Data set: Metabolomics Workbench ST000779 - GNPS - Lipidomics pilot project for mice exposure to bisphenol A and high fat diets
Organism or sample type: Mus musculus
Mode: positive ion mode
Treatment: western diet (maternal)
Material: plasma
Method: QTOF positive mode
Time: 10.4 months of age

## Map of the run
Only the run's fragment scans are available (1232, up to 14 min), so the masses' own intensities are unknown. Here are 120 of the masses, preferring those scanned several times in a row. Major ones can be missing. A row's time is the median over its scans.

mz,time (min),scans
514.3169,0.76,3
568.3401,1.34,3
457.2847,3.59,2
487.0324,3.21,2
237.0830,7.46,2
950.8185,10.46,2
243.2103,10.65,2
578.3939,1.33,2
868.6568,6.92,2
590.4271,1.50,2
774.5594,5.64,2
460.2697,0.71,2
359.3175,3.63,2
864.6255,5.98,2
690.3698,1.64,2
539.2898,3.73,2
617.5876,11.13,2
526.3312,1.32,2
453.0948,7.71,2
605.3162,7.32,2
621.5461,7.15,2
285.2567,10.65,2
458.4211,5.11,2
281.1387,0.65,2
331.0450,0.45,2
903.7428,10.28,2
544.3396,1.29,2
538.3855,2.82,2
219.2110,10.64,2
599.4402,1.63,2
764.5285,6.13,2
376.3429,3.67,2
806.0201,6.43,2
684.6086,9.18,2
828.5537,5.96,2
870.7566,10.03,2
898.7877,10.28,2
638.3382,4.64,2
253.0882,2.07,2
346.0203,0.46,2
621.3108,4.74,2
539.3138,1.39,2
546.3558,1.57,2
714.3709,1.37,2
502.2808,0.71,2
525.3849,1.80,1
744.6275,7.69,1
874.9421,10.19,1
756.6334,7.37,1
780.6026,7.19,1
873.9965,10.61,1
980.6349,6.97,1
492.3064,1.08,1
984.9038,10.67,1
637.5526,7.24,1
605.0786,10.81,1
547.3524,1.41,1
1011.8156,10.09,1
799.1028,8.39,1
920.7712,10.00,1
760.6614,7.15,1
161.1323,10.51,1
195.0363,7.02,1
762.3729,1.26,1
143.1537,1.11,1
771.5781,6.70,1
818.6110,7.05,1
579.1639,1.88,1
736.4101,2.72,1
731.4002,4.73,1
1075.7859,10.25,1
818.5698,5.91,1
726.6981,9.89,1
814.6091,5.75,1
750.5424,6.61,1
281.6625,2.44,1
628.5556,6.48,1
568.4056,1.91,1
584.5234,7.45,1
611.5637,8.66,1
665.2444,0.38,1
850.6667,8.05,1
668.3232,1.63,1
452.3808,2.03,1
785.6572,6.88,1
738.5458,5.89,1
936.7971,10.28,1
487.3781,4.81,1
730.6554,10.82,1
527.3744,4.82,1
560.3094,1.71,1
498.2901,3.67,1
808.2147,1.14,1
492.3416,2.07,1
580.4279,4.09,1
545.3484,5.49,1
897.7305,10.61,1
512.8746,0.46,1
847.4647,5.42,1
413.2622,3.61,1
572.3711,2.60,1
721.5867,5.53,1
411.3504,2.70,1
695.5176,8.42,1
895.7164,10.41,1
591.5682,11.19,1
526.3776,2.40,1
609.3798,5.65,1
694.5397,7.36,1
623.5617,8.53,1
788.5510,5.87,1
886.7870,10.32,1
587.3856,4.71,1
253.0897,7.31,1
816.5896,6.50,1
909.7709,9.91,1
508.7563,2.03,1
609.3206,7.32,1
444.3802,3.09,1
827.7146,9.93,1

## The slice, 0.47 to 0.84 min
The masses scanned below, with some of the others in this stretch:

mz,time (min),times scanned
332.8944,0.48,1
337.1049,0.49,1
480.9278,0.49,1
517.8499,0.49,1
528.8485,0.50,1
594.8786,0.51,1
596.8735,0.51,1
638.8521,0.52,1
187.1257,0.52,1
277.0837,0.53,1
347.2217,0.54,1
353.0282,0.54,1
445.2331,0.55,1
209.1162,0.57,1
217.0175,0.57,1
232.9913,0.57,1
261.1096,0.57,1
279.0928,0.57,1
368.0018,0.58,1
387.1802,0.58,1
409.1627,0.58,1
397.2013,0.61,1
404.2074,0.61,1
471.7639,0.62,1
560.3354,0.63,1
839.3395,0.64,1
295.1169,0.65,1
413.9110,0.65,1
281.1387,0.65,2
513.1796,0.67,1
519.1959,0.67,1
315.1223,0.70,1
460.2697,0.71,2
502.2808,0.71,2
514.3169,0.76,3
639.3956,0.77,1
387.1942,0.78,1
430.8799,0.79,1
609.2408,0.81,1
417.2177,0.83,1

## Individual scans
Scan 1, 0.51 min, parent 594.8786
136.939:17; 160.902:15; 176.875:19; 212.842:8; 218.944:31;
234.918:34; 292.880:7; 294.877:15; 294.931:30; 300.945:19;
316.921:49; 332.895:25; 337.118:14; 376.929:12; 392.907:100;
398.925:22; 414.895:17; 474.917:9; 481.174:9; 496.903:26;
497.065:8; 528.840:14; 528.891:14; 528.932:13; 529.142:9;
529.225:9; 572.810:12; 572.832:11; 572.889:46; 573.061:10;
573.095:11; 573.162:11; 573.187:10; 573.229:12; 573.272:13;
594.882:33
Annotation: Reads as inorganic or metal-containing ion. This scan alone may not settle the call. Estimated probability 0.78.

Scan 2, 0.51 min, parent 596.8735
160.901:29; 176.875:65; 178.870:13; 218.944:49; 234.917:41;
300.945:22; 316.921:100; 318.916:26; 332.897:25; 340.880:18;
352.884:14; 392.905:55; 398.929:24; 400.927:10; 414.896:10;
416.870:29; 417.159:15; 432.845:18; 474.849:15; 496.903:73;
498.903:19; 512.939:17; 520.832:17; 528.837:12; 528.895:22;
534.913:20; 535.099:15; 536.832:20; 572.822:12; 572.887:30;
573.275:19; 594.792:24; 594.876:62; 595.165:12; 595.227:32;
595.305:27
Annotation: Reads as inorganic or metal-containing ion. This scan alone may not settle the call. Estimated probability 0.76.

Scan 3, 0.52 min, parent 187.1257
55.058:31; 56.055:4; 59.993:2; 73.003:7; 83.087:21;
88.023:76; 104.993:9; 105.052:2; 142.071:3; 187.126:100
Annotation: Ion formula probably C9H19N2S+. The call may need more than this one scan.

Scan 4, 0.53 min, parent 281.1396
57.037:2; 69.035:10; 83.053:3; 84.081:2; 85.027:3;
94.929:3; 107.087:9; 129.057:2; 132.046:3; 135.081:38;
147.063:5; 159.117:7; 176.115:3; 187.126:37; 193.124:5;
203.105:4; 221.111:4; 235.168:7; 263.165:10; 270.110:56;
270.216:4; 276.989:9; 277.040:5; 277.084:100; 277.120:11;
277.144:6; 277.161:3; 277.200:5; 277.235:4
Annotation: Composition C15H21O5+; not identified further. This scan alone may not settle the call. Much of the strong signal is not assigned to this ion.

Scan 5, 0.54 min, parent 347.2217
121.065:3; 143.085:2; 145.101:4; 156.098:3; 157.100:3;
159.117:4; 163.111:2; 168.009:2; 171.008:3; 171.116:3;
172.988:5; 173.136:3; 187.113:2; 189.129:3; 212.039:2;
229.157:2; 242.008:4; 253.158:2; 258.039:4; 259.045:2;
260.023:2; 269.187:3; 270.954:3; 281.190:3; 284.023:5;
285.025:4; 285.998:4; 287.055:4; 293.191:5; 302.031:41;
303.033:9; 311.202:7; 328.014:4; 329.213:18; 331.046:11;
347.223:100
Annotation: Ion C21H31O4+, likely [M+H]+ of C21H30O4; structure open.

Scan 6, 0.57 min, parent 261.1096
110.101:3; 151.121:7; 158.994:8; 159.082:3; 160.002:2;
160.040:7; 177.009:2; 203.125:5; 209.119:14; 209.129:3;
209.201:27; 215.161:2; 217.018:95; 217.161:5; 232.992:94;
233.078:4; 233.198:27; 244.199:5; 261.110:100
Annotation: Ion formula probably C13H18NaO4+. Another ion of the same compound would help confirm this. Much of the strong signal is not assigned to this ion.

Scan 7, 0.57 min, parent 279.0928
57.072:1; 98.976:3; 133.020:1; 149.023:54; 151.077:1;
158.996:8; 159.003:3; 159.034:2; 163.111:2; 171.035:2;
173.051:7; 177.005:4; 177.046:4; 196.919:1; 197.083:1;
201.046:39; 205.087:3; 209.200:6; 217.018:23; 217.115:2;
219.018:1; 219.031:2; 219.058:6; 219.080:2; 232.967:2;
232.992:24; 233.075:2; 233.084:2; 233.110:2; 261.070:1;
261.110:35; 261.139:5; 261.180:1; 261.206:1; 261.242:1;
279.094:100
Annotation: Ion formula probably C18H16OP+.

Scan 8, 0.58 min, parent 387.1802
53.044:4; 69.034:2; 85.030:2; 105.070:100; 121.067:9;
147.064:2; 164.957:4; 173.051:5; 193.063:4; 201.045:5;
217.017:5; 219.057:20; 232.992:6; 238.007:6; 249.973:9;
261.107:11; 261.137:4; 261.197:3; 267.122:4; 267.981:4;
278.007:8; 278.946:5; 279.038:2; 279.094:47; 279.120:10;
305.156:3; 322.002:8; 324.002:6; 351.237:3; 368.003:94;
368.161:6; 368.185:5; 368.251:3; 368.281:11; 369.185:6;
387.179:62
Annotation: Ion formula probably C22H27O6+. Much of the strong signal is not assigned to this ion.

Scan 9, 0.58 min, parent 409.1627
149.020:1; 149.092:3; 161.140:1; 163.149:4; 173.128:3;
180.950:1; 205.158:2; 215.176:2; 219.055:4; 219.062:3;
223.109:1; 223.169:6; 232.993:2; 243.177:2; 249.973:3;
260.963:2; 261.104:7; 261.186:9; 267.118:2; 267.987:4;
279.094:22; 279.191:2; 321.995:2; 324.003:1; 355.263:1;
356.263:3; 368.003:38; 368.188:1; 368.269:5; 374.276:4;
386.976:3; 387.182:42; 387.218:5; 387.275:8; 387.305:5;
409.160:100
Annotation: Composition C22H26NaO6+; not identified further. Another ion of the same compound would help confirm this.

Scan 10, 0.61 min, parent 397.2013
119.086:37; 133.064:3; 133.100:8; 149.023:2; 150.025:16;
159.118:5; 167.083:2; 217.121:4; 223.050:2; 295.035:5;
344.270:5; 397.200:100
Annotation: Composition C24H29O5+; not identified further. This scan alone may not settle the call. Estimated probability 0.94.
Peak formulas, by exact mass: 397.200 precursor; 159.118 C12H15+; 149.023 C8H5O3+; 133.064 C9H9O+; 119.086 C9H11+
Chance of each structure for C24H30O6 [M+H-H2O]+: Dimethyldibenzylidene sorbitol, Cc1ccc(C2OC3COC(c4ccc(C)c(C)c4)OC3C(C(O)CO)O2)cc1C, p=17%; Cc1ccc(C)c(C2OC3COC(c4cc(C)ccc4C)OC3C(C(O)CO)O2)c1, p=6%; not listed, p=77%

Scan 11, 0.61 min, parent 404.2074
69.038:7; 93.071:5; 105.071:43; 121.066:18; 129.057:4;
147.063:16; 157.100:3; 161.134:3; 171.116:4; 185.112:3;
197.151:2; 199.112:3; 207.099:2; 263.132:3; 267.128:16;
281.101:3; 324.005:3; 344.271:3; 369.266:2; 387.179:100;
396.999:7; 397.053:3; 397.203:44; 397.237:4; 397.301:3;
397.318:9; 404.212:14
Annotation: Ion C22H30NO6+, likely [M+NH4]+ of C22H26O6; structure open. This scan alone may not settle the call. Estimated probability 0.89.
Peak formulas, by exact mass: 404.212 precursor; 387.179 C22H27O6+ (loss of NH3); 267.128 C17H17NO2+•; 105.071 C8H9+; 93.071 C7H9+
Chance of each structure for C22H26O6 [M+NH4]+: Cc1ccc(C2OC3COC(c4ccc(C)cc4)OC3C(C(O)CO)O2)cc1, p=31%; Cc1ccc(C2OCC(C3OC(c4ccc(C)cc4)OC3C(O)CO)O2)cc1, p=4%; Cc1ccc(C2OCC(C(O)C(O)C3COC(c4ccc(C)cc4)O3)O2)cc1, p=4%; CC1(c2ccccc2)OC2COC(C)(c3ccccc3)OC2C(C(O)CO)O1, p=3%; not listed, p=58%

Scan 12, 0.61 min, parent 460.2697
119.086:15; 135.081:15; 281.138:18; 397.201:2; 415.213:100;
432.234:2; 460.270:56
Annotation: Ion formula probably C26H38NO6+. Estimated probability 0.59.
Peak formulas, by exact mass: 460.270 precursor; 415.213 C24H31O6+ (loss of C2H7N); 281.138 C15H21O5+ (loss of C11H17NO); 135.081 C9H11O+; 119.086 C9H11+

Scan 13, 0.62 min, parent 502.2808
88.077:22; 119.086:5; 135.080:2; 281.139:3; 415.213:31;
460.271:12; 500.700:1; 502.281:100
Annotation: Neutral losses: C2H2O to 460.271. Small ions: 119.086 C9H11+.

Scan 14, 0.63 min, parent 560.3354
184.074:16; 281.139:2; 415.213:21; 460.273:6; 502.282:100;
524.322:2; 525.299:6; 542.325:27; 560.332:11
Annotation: Neutral losses: H2O to 542.325. Candidate ion formulas, none certain: C30H46N3O7+ 0.29.

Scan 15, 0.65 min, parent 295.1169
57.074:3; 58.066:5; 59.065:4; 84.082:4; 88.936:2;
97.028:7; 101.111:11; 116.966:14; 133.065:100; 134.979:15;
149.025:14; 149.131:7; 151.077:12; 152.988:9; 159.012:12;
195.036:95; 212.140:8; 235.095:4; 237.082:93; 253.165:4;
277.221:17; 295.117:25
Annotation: Neutral losses: C6H10O5 to 133.065. Small ions: 58.066 C3H8N+.

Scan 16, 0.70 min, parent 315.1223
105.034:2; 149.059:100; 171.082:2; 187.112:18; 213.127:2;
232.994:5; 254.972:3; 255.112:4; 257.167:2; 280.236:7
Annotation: Tentatively Diethylene glycol dibenzoate, O=C(OCCOCCOC(=O)c1ccccc1)c1ccccc1 or a related isomer (C18H18O5, [M+H]+). This scan alone may not settle the call. Estimated probability 0.54.
Peak formulas, by exact mass: 187.112 C13H15O+ (loss of C5H4O4); 149.059 C9H9O2+ (loss of C9H10O3)
Chance of each structure for C18H18O5 [M+H]+: Diethylene glycol dibenzoate, O=C(OCCOCCOC(=O)c1ccccc1)c1ccccc1, p=28%; not listed, p=72%

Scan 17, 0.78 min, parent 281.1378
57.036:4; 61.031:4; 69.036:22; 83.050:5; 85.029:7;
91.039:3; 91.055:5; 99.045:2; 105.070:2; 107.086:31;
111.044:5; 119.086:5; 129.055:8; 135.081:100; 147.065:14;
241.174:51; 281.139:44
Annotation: Ion formula probably C15H21O5+. Estimated probability 0.59.
Peak formulas, by exact mass: 281.139 precursor; 147.065 C6H11O4+ (loss of C9H10O); 135.081 C9H11O+ (loss of C6H10O4); 129.055 C6H9O3+ (loss of C9H12O2); 119.086 C9H11+ (loss of C6H10O5); 111.044 C6H7O2+ (loss of C9H14O3); 107.086 C8H11+ (loss of C7H10O5); 91.055 C7H7+ (loss of C8H14O5); 85.029 C4H5O2+ (loss of C11H16O3); 83.050 C5H7O+ (loss of C10H14O4)

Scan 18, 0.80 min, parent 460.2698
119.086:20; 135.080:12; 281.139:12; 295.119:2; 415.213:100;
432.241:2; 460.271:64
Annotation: Ion formula probably C26H38NO6+. Estimated probability 0.59.
Peak formulas, by exact mass: 460.271 precursor; 415.213 C24H31O6+ (loss of C2H7N); 281.139 C15H21O5+ (loss of C11H17NO); 135.080 C9H11O+; 119.086 C9H11+

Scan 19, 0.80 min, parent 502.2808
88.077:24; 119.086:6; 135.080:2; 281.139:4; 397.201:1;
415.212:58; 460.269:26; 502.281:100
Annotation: Neutral losses: C2H2O to 460.269. Candidate ion formulas, none certain: C28H40NO7+ 0.57. Assuming C28H40NO7+: assigned product ions: 460.269 C26H38NO6+, 415.212 C24H31O6+, 281.139 C15H21O5+, 119.086 C9H11+.

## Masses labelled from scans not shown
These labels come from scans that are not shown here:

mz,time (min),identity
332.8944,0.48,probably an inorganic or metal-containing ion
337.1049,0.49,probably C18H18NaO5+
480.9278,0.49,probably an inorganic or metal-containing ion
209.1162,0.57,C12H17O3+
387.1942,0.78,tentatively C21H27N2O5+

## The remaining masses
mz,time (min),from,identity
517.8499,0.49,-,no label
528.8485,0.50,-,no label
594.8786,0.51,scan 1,probably an inorganic or metal-containing ion
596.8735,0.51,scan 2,probably an inorganic or metal-containing ion
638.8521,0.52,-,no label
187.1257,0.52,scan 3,tentatively C9H19N2S+
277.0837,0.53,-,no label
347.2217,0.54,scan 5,probably C21H30O4 [M+H]+
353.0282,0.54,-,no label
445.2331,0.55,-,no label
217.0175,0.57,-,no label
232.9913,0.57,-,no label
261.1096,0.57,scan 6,tentatively C13H18NaO4+ (the spectrum may be mixed)
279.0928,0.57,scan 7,tentatively C18H16OP+
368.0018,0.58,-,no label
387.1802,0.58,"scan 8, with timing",probably [M+H]+ of the molecule that gives 404.2074 (C22H26O6)
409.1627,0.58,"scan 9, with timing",probably [M+Na]+ of the molecule that gives 404.2074 (C22H26O6)
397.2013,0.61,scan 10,probably C24H29O5+
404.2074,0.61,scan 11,probably C22H26O6 [M+NH4]+
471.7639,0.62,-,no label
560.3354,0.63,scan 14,no label
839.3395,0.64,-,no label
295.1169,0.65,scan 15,no label
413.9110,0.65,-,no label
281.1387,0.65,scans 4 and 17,probably C15H21O5+ (the spectrum may be mixed)
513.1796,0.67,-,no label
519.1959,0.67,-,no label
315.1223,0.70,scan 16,"tentatively Diethylene glycol dibenzoate or an isomer, C18H18O5 [M+H]+, usually a lab contaminant"
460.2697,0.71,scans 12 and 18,tentatively C26H38NO6+
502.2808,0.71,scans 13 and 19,no label
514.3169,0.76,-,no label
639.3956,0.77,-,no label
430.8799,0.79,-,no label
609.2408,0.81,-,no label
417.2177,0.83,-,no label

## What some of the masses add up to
- At 0.61 min, 3 masses probably come from one molecule, C22H26O6: 404.2074 [M+NH4]+, 387.1802 [M+H]+ and 409.1627 [M+Na]+.